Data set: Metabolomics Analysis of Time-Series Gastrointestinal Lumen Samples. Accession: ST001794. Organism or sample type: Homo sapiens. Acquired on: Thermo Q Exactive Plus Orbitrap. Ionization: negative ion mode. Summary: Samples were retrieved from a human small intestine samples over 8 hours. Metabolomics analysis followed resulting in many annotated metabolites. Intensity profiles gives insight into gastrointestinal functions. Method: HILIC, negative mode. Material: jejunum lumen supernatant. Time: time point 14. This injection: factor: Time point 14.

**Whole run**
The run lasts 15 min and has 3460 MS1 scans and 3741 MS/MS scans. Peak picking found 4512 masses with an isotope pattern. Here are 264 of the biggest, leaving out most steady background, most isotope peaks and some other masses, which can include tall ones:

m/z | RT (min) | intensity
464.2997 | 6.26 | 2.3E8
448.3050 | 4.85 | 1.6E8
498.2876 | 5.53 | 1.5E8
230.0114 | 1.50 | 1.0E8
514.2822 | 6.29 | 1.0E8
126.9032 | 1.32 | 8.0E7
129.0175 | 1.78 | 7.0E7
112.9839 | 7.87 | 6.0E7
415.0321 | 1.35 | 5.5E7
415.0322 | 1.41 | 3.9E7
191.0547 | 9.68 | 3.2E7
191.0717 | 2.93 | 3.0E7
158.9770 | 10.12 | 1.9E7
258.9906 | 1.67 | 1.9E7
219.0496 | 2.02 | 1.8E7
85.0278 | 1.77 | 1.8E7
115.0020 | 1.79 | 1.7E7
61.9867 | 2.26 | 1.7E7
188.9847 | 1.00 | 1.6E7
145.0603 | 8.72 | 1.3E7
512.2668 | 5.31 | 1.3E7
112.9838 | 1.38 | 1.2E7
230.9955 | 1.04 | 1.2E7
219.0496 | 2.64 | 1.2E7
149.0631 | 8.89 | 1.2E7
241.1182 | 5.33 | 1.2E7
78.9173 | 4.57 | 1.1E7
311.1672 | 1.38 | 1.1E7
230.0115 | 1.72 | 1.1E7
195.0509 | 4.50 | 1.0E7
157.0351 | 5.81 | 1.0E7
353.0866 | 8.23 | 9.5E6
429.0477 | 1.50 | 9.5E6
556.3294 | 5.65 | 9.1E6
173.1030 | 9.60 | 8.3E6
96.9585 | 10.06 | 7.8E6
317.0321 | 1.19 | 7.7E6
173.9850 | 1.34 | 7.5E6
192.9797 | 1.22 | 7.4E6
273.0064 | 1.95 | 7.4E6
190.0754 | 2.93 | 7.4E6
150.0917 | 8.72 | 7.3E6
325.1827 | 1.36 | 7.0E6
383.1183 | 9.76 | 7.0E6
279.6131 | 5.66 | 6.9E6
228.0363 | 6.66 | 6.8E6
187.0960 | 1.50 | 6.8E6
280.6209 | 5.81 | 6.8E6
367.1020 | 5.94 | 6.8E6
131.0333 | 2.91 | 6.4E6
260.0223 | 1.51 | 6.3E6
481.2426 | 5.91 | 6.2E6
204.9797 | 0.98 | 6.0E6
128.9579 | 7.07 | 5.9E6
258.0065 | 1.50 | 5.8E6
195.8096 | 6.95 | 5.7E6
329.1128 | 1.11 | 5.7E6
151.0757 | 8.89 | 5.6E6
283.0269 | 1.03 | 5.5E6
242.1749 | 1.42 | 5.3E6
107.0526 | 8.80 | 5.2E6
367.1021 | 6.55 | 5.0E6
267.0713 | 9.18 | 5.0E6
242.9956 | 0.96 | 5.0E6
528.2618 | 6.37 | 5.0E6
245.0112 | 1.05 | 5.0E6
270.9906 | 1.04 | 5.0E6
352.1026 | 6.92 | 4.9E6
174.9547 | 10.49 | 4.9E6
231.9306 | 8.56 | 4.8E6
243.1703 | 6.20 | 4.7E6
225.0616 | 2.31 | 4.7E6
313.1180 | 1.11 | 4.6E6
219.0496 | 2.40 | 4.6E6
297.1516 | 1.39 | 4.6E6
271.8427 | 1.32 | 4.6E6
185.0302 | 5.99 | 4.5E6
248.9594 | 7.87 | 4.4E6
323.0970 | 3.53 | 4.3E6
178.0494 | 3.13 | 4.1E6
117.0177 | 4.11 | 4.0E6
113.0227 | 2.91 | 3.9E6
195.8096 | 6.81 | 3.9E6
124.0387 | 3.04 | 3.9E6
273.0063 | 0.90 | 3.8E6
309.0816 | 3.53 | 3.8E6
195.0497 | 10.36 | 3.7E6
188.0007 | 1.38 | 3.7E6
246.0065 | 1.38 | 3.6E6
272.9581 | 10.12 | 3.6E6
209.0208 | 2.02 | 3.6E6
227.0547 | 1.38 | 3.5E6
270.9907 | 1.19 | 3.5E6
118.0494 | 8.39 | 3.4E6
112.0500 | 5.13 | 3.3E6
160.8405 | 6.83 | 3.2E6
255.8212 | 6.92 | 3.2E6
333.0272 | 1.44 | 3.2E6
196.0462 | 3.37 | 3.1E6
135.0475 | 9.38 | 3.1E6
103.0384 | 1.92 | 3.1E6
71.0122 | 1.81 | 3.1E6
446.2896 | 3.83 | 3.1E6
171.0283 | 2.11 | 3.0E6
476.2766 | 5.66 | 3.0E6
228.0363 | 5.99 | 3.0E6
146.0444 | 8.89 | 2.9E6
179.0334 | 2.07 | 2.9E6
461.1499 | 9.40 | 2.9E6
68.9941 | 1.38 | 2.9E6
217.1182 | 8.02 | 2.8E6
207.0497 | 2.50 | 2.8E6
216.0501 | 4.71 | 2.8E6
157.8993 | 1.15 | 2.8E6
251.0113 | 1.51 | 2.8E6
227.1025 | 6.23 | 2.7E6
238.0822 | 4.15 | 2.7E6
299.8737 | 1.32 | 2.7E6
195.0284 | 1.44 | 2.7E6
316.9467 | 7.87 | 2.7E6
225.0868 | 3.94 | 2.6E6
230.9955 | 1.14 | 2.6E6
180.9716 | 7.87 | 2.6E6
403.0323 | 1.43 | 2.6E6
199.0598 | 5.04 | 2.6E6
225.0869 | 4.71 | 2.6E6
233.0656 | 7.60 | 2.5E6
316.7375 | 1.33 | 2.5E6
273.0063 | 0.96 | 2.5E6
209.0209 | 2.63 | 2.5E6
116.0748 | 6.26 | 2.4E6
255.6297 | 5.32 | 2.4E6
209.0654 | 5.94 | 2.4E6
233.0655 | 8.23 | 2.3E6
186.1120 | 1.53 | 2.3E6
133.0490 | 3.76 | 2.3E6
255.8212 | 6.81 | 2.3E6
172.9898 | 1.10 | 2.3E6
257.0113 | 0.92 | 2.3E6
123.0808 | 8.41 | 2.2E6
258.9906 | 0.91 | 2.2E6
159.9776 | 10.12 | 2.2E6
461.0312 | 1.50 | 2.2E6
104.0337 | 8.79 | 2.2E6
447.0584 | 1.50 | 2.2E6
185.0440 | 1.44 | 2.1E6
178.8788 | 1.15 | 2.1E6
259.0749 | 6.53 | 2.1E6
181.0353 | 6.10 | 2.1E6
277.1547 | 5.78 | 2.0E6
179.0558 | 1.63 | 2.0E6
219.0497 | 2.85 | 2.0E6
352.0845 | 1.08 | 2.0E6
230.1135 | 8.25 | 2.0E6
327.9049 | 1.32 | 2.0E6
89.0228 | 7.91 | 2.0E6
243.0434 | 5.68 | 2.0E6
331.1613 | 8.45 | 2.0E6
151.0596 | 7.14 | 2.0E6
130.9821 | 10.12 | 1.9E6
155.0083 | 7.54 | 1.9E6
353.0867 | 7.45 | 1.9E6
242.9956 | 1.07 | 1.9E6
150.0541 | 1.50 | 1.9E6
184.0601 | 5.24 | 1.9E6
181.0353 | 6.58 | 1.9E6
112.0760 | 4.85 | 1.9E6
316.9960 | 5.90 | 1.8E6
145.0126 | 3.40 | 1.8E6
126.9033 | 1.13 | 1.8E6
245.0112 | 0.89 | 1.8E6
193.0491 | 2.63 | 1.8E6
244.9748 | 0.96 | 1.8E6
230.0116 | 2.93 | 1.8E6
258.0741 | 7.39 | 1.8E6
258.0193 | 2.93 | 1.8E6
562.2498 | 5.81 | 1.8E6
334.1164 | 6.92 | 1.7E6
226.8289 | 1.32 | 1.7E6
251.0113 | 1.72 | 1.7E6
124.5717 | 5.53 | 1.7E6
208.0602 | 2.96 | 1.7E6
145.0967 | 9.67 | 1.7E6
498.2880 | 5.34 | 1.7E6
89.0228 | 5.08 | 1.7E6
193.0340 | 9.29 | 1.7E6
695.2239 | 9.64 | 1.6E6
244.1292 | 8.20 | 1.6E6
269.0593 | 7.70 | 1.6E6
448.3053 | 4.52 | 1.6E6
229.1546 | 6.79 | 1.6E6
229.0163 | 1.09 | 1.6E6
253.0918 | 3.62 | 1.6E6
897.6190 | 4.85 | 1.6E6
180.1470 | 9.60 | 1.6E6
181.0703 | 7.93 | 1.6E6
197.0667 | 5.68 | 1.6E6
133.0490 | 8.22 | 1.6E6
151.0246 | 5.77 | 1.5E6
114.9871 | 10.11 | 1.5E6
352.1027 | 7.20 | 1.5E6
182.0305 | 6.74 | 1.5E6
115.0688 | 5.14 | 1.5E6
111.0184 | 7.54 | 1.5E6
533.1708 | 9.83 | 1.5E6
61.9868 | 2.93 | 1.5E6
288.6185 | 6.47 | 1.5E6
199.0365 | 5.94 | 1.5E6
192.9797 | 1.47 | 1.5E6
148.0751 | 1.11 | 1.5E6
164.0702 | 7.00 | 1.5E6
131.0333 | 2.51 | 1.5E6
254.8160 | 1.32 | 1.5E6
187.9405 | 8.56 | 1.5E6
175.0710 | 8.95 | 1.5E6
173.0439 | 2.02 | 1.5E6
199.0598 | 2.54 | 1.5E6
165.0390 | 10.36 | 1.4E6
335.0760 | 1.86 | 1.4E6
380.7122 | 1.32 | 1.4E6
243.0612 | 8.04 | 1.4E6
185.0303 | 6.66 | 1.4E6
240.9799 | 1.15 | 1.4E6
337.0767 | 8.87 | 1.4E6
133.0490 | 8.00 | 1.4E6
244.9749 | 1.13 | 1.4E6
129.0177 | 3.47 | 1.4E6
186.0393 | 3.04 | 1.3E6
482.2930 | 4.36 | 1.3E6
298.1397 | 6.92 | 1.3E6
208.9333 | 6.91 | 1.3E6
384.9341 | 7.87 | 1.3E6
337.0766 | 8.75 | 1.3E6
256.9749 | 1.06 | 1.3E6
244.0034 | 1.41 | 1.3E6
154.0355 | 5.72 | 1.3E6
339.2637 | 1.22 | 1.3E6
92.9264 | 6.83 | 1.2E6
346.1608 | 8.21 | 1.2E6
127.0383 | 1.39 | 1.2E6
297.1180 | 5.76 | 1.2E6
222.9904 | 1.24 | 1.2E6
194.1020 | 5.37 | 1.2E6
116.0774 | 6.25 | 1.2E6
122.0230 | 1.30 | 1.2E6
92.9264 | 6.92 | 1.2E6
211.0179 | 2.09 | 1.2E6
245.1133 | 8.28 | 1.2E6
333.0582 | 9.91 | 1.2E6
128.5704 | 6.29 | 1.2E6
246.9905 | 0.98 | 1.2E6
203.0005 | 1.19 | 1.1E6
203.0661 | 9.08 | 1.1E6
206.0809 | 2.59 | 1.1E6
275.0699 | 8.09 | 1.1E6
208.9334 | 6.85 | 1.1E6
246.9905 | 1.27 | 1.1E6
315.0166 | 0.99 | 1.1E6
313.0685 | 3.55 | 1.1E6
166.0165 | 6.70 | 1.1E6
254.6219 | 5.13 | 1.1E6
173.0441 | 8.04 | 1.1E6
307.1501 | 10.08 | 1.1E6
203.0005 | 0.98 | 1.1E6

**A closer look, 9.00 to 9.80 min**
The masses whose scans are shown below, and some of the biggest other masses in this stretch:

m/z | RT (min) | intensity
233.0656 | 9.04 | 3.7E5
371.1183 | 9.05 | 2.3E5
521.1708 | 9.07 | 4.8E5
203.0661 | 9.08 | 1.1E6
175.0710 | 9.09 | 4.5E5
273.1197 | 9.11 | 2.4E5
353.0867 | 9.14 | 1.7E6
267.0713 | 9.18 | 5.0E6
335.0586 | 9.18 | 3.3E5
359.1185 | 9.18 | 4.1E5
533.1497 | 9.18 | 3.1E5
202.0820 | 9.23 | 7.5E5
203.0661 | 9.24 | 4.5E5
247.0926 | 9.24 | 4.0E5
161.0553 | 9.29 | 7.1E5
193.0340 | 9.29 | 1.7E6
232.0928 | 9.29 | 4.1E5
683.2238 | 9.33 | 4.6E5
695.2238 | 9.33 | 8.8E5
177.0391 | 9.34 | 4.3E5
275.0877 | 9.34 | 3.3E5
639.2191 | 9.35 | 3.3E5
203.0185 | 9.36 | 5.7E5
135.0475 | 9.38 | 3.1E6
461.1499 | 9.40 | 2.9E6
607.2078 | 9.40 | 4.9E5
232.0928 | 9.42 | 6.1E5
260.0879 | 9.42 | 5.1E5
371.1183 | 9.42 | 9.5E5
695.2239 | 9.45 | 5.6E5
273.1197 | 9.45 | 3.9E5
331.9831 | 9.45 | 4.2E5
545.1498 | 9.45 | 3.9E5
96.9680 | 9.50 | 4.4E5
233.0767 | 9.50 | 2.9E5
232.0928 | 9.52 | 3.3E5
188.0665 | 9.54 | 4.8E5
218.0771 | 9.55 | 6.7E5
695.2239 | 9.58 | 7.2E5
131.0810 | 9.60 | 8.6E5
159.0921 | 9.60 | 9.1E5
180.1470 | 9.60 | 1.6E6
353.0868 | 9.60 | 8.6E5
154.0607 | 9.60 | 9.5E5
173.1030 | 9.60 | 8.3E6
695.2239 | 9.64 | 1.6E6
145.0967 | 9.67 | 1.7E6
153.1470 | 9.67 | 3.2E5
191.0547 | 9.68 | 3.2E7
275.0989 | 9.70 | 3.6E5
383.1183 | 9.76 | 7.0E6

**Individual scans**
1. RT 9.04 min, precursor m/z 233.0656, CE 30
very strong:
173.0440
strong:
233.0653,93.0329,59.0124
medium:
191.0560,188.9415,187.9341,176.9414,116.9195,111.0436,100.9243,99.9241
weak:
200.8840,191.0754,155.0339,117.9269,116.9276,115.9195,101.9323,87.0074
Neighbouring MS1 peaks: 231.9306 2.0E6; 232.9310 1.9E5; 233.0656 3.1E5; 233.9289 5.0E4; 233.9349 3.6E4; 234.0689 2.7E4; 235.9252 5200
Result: The ion is C9H13O7-.
Peak formulas, by exact mass: 233.0653 C9H13O7- (precursor); 173.0440 C7H9O5- (loss of C2H4O2); 111.0436 C6H7O2-; 93.0329 C6H5O-; 87.0074 C3H3O3-; 59.0124 C2H3O2-

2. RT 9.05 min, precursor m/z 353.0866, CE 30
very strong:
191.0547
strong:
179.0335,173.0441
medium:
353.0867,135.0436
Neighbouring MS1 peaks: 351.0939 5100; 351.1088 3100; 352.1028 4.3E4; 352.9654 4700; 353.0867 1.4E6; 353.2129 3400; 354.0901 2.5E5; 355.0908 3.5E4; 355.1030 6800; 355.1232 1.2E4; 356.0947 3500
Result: Chlorogenic Acid, C16H18O9, [M-H]-, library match (level 2). SMILES O=C(C=Cc1ccc(O)c(O)c1)OC1CC(O)(C(=O)O)CC(O)C1O The spectrum does not separate it from Cryptochlorogenic acid (O=C(C=Cc1ccc(O)c(O)c1)OC1C(O)CC(O)(C(=O)O)CC1O).
Peak formulas, by exact mass: 353.0867 C16H17O9- (precursor); 191.0547 C7H11O6-; 179.0335 C9H7O4-; 173.0441 C7H9O5-; 135.0436 C8H7O2-

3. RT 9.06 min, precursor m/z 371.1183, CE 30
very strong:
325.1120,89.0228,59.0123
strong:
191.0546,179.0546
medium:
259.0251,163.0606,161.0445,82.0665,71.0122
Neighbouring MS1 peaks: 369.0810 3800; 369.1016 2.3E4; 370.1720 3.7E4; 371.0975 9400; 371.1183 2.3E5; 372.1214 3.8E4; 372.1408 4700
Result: The ion is C13H23O12-.
Peak formulas, by exact mass: 325.1120 C12H21O10- (loss of CH2O2); 191.0546 C7H11O6-; 179.0546 C6H11O6-; 161.0445 C6H9O5-; 89.0228 C3H5O3-; 71.0122 C3H3O2-; 59.0123 C2H3O2-

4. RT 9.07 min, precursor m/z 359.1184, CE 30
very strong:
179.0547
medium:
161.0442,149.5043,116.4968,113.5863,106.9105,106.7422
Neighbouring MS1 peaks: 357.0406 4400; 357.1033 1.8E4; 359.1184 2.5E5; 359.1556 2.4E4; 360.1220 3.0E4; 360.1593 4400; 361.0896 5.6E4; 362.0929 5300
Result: Best ion formula, uncertain: C12H23O12-. Likely class: Fatty Acyls.
Peak formulas, by exact mass: 179.0547 C6H11O6-; 161.0442 C6H9O5-

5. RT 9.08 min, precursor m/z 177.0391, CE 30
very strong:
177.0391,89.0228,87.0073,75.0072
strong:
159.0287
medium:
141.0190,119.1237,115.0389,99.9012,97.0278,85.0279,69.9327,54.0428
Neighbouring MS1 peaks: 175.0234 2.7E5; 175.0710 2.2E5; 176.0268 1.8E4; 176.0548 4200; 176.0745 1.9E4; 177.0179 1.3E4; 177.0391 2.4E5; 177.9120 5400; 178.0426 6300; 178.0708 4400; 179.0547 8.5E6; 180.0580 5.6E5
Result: The ion is C6H9O6-.
Peak formulas, by exact mass: 177.0391 C6H9O6- (precursor); 159.0287 C6H7O5- (loss of H2O); 115.0389 C5H7O3- (loss of CH2O3); 97.0278 C5H5O2- (loss of CH4O4); 89.0228 C3H5O3- (loss of C3H4O3); 87.0073 C3H3O3- (loss of C3H6O3); 85.0279 C4H5O2- (loss of C2H4O4); 75.0072 C2H3O3-

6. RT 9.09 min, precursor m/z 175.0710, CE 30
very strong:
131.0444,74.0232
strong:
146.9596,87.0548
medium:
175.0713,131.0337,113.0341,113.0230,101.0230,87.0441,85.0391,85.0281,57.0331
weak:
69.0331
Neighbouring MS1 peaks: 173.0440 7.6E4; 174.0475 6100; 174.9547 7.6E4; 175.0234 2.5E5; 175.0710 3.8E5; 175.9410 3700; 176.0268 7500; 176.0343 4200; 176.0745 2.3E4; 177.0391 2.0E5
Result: C6H11N2O4-; most likely C6H12N2O4 as [M-H]-. No structure assigned. Likely class: Carboxylic acids and derivatives.
Chance of each structure for C6H12N2O4 [M-H]-: H-Thr-Gly-OH, CC(O)C(N)C(=O)NCC(=O)O, p=0.49; Glycyl-dl-threonine, CC(O)C(NC(=O)CN)C(=O)O, p=0.23; none of these, p=0.28
Peak formulas, by exact mass: 175.0713 C6H11N2O4- (precursor); 131.0444 C4H7N2O3- (loss of C2H4O); 131.0337 C5H7O4- (loss of CH4N2); 113.0341 C4H5N2O2- (loss of C2H6O2); 113.0230 C5H5O3- (loss of CH6N2O); 101.0230 C4H5O3- (loss of C2H6N2O); 87.0548 C3H7N2O- (loss of C3H4O3); 87.0441 C4H7O2- (loss of C2H4N2O2); 85.0391 C3H5N2O- (loss of C3H6O3); 85.0281 C4H5O2- (loss of C2H6N2O2); 74.0232 C2H4NO2-; 57.0331 C3H5O-

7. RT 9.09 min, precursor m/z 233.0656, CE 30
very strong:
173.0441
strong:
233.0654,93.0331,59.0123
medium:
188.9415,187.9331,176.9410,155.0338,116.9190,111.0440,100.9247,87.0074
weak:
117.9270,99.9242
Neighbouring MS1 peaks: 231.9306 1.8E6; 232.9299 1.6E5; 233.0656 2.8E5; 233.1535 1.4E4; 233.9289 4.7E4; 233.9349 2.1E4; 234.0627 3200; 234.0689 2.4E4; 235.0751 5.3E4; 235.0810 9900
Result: The ion is C9H13O7-.
Peak formulas, by exact mass: 233.0654 C9H13O7- (precursor); 173.0441 C7H9O5- (loss of C2H4O2); 155.0338 C7H7O4- (loss of C2H6O3); 111.0440 C6H7O2-; 93.0331 C6H5O-; 87.0074 C3H3O3-; 59.0123 C2H3O2-

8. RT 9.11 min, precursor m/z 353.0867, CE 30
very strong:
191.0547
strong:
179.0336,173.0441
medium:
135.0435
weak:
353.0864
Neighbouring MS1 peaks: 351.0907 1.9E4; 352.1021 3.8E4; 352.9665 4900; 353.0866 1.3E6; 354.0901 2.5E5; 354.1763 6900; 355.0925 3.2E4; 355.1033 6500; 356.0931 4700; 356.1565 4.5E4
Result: C16H18O9, seen as [M-H]-. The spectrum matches Chlorogenic Acid, Oc1cc(C=CC(=O)OC2CC(O)(C(=O)O)CC(O)C2O)ccc1O (MSI level 2). Could also be Cryptochlorogenic acid (O=C(C=Cc1ccc(O)c(O)c1)OC1C(O)CC(O)(C(=O)O)CC1O).
Peak formulas, by exact mass: 353.0864 C16H17O9- (precursor); 191.0547 C7H11O6-; 179.0336 C9H7O4-; 173.0441 C7H9O5-; 135.0435 C8H7O2-

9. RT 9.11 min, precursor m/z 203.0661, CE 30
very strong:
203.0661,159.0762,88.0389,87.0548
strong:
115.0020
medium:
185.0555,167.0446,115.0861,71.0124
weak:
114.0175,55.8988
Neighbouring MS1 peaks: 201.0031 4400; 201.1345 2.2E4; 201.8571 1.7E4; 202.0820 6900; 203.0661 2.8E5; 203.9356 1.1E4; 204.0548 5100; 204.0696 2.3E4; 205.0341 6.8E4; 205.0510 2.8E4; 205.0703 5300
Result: The ion is C7H11N2O5-.
Peak formulas, by exact mass: 203.0661 C7H11N2O5- (precursor); 185.0555 C7H9N2O4- (loss of H2O); 167.0446 C7H7N2O3- (loss of 2 H2O); 159.0762 C6H11N2O3- (loss of CO2); 115.0861 C5H11N2O- (loss of C2O4); 115.0020 C4H3O4- (loss of C3H8N2O); 88.0389 C3H6NO2-; 87.0548 C3H7N2O-; 71.0124 C3H3O2-

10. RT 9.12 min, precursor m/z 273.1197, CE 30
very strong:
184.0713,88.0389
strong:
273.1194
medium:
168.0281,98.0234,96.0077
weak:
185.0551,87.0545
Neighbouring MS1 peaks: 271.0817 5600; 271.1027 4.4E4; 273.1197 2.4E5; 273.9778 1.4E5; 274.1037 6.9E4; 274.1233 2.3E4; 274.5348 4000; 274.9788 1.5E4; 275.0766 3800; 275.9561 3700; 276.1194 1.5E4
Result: The ion is C10H17N4O5-.
Peak formulas, by exact mass: 273.1194 C10H17N4O5- (precursor); 185.0551 C7H9N2O4- (loss of C3H8N2O); 184.0713 C7H10N3O3- (loss of C3H7NO2); 168.0281 C7H6NO4-; 98.0234 C4H4NO2-; 96.0077 C4H2NO2-; 88.0389 C3H6NO2-; 87.0545 C3H7N2O-

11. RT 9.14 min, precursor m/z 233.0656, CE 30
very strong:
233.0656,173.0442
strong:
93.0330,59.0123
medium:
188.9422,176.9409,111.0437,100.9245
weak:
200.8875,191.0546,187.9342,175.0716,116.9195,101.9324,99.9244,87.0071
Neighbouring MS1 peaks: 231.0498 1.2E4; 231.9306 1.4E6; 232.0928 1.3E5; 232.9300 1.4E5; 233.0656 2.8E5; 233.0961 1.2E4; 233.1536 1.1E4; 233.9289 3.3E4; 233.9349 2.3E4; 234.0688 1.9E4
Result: The ion is C9H13O7-. Likely class: Organooxygen compounds.
Peak formulas, by exact mass: 233.0656 C9H13O7- (precursor); 191.0546 C7H11O6- (loss of C2H2O); 173.0442 C7H9O5- (loss of C2H4O2); 111.0437 C6H7O2-; 93.0330 C6H5O-; 59.0123 C2H3O2-

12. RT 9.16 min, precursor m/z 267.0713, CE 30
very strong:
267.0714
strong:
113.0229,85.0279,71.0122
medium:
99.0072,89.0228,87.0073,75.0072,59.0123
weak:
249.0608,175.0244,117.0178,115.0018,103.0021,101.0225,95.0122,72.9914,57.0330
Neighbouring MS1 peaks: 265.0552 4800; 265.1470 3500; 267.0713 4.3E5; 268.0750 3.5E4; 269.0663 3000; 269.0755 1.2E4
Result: The ion is C9H15O9-.
Peak formulas, by exact mass: 267.0714 C9H15O9- (precursor); 117.0178 C4H5O4-; 113.0229 C5H5O3-; 103.0021 C3H3O4-; 99.0072 C4H3O3-; 95.0122 C5H3O2-; 89.0228 C3H5O3-; 87.0073 C3H3O3-; 85.0279 C4H5O2-; 75.0072 C2H3O3-; 71.0122 C3H3O2-; 59.0123 C2H3O2-

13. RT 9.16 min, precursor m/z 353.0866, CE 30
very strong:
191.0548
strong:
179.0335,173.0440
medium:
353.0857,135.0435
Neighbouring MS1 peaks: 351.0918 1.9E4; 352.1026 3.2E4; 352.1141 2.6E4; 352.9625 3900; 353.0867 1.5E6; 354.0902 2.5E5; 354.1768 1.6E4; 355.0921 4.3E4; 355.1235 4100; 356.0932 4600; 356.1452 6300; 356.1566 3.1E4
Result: [M-H]- of Chlorogenic Acid (C16H18O9); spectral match. O=C(C=Cc1ccc(O)c(O)c1)OC1CC(O)(C(=O)O)CC(O)C1O Ambiguous: Cryptochlorogenic acid (O=C(C=Cc1ccc(O)c(O)c1)OC1C(O)CC(O)(C(=O)O)CC1O) fits too.
Peak formulas, by exact mass: 353.0857 C16H17O9- (precursor); 191.0548 C7H11O6-; 179.0335 C9H7O4-; 173.0440 C7H9O5-; 135.0435 C8H7O2-

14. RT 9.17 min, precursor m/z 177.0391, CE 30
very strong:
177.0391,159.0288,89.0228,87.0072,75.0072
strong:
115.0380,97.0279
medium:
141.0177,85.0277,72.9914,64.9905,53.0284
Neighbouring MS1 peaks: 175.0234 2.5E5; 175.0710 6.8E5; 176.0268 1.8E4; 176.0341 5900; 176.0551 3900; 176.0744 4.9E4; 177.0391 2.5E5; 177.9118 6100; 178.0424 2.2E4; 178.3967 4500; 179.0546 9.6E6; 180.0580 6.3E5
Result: The ion is C6H9O6-.
Peak formulas, by exact mass: 177.0391 C6H9O6- (precursor); 159.0288 C6H7O5- (loss of H2O); 141.0177 C6H5O4- (loss of 2 H2O); 115.0380 C5H7O3- (loss of CH2O3); 97.0279 C5H5O2- (loss of CH4O4); 89.0228 C3H5O3- (loss of C3H4O3); 87.0072 C3H3O3- (loss of C3H6O3); 85.0277 C4H5O2- (loss of C2H4O4); 75.0072 C2H3O3-; 72.9914 C2HO3-

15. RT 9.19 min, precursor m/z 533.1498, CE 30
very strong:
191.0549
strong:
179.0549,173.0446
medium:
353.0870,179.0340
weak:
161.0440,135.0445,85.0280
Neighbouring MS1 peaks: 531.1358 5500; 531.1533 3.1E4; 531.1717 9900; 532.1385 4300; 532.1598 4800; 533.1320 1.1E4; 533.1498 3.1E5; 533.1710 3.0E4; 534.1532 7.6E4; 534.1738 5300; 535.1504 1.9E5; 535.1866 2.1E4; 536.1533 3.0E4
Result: The ion is C22H29O15-.
Peak formulas, by exact mass: 191.0549 C7H11O6-; 179.0549 C6H11O6-; 179.0340 C9H7O4-; 173.0446 C7H9O5-; 161.0440 C6H9O5-

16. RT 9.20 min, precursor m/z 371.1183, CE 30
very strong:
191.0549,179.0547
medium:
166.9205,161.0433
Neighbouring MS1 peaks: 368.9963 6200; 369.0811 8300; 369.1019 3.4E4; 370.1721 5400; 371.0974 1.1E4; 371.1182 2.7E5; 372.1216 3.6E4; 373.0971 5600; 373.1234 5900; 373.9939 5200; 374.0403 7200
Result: The ion is C13H23O12-.
Peak formulas, by exact mass: 191.0549 C7H11O6-; 179.0547 C6H11O6-; 161.0433 C6H9O5-

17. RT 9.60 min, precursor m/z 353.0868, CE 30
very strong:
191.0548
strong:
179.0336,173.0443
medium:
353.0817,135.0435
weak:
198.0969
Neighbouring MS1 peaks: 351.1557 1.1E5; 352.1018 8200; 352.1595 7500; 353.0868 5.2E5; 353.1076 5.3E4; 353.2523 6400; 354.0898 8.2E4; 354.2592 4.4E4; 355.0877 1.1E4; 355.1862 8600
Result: Level 2: Chlorogenic Acid | C16H18O9 | [M-H]- | O=C(C=Cc1ccc(O)c(O)c1)OC1CC(O)(C(=O)O)CC(O)C1O Alternative with the same formula: Cryptochlorogenic acid (O=C(C=Cc1ccc(O)c(O)c1)OC1C(O)CC(O)(C(=O)O)CC1O).
Peak formulas, by exact mass: 353.0817 C16H17O9- (precursor); 191.0548 C7H11O6-; 179.0336 C9H7O4-; 173.0443 C7H9O5-; 135.0435 C8H7O2-

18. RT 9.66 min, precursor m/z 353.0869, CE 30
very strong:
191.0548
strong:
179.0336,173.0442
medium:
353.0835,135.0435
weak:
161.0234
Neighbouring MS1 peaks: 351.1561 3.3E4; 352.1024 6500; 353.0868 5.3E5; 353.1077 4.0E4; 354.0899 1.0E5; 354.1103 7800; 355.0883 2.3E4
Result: C16H18O9, seen as [M-H]-. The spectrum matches Chlorogenic Acid, Oc1ccc(C=CC(=O)OC2CC(O)(C(=O)O)CC(O)C2O)cc1O (MSI level 2). Could also be Cryptochlorogenic acid (O=C(C=Cc1ccc(O)c(O)c1)OC1C(O)CC(O)(C(=O)O)CC1O).
Peak formulas, by exact mass: 353.0835 C16H17O9- (precursor); 191.0548 C7H11O6-; 179.0336 C9H7O4-; 173.0442 C7H9O5-; 161.0234 C9H5O3-; 135.0435 C8H7O2-

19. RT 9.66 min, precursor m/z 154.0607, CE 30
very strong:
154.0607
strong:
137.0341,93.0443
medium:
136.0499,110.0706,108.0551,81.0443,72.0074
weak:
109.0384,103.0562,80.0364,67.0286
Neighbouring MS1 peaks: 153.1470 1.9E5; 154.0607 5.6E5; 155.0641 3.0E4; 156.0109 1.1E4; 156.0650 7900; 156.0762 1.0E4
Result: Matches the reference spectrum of histidine. Formula C6H9N3O2, ion [M-H]-, structure NC(Cc1c[nH]cn1)C(=O)O.
Peak formulas, by exact mass: 154.0607 C6H8N3O2- (precursor); 137.0341 C6H5N2O2- (loss of NH3); 136.0499 C6H6N3O- (loss of H2O); 110.0706 C5H8N3- (loss of CO2); 108.0551 C5H6N3- (loss of CH2O2); 93.0443 C5H5N2- (loss of CH3NO2); 81.0443 C4H5N2- (loss of C2H3NO2); 72.0074 C2H2NO2- (loss of C4H6N2); 67.0286 C3H3N2- (loss of C3H5NO2)

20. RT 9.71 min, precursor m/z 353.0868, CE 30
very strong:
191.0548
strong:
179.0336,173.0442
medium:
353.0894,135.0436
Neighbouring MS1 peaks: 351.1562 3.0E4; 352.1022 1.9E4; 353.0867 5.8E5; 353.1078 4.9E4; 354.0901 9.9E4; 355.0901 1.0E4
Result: [M-H]-, C16H18O9, O=C(C=Cc1ccc(O)c(O)c1)OC1CC(O)(C(=O)O)CC(O)C1O, Chlorogenic Acid [level 2].
Peak formulas, by exact mass: 191.0548 C7H11O6- quinate; 179.0336 C9H7O4- caffeate; 173.0442 C7H9O5-; 135.0436 C8H7O2-

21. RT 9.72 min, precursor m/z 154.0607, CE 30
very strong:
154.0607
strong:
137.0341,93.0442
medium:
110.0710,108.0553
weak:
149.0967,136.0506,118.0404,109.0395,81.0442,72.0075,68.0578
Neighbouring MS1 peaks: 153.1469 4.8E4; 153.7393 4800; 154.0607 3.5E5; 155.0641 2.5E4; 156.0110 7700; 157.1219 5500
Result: Putatively histidine (C6H9N3O2, [M-H]-): NC(Cc1c[nH]cn1)C(=O)O.
Peak formulas, by exact mass: 154.0607 C6H8N3O2- (precursor); 137.0341 C6H5N2O2- (loss of NH3); 136.0506 C6H6N3O- (loss of H2O); 110.0710 C5H8N3- (loss of CO2); 109.0395 C5H5N2O- (loss of CH3NO); 108.0553 C5H6N3- (loss of CH2O2); 93.0442 C5H5N2- (loss of CH3NO2); 81.0442 C4H5N2- (loss of C2H3NO2); 72.0075 C2H2NO2- (loss of C4H6N2)

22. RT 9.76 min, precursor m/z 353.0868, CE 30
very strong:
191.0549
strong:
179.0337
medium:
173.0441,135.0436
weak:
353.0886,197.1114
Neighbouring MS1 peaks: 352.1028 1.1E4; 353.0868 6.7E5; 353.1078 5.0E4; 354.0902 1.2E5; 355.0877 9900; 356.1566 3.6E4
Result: Chlorogenic Acid, C16H18O9, [M-H]-, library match (level 2). SMILES OC1C(O)CC(O)(C(=O)O)CC1OC(=O)C=Cc1ccc(O)c(O)c1.
Peak formulas, by exact mass: 191.0549 C7H11O6- quinate; 179.0337 C9H7O4- caffeate; 173.0441 C7H9O5-; 135.0436 C8H7O2-

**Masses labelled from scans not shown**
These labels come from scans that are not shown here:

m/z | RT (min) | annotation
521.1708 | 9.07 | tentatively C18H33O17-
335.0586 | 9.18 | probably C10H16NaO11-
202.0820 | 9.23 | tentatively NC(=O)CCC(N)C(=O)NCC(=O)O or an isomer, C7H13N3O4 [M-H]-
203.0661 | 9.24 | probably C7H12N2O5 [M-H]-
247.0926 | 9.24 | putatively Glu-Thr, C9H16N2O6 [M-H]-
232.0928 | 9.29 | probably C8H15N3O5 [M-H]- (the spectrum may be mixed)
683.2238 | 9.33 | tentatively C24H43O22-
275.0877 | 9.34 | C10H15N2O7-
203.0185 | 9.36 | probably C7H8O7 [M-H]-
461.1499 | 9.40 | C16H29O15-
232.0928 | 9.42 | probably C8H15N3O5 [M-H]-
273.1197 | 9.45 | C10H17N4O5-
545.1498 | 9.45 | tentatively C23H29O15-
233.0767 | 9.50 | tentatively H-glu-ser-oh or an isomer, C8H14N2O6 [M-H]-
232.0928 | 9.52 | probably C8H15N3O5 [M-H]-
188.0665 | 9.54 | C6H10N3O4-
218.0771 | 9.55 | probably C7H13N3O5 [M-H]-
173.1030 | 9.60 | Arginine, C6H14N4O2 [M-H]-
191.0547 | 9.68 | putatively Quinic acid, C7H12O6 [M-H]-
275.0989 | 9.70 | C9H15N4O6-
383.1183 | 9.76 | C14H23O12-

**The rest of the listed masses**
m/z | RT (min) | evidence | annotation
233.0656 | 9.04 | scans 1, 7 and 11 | C9H13O7-
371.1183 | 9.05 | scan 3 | C13H23O12-
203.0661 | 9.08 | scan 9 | C7H11N2O5-
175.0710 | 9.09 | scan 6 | probably C6H12N2O4 [M-H]-
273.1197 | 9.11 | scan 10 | C10H17N4O5-
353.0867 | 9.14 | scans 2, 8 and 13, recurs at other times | putatively Chlorogenic Acid or an isomer, C16H18O9 [M-H]- (perhaps background, or a peak's tail)
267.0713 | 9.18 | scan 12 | C9H15O9-
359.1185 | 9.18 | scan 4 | tentatively C12H23O12-
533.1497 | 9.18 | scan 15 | C22H29O15-
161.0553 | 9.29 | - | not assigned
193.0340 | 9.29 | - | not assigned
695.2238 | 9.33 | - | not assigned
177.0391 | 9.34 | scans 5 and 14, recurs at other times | C6H9O6- (perhaps background, or a peak's tail)
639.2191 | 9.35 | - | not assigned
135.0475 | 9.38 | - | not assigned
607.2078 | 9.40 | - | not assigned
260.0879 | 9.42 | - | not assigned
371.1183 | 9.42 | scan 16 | C13H23O12-
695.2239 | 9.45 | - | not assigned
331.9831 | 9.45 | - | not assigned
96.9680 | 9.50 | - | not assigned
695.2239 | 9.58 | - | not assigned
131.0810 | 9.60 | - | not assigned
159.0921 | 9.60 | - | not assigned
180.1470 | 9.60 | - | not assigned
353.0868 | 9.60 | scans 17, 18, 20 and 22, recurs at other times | putatively Chlorogenic Acid or an isomer, C16H18O9 [M-H]- (perhaps background, or a peak's tail)
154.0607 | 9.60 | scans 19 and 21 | putatively histidine, C6H9N3O2 [M-H]-
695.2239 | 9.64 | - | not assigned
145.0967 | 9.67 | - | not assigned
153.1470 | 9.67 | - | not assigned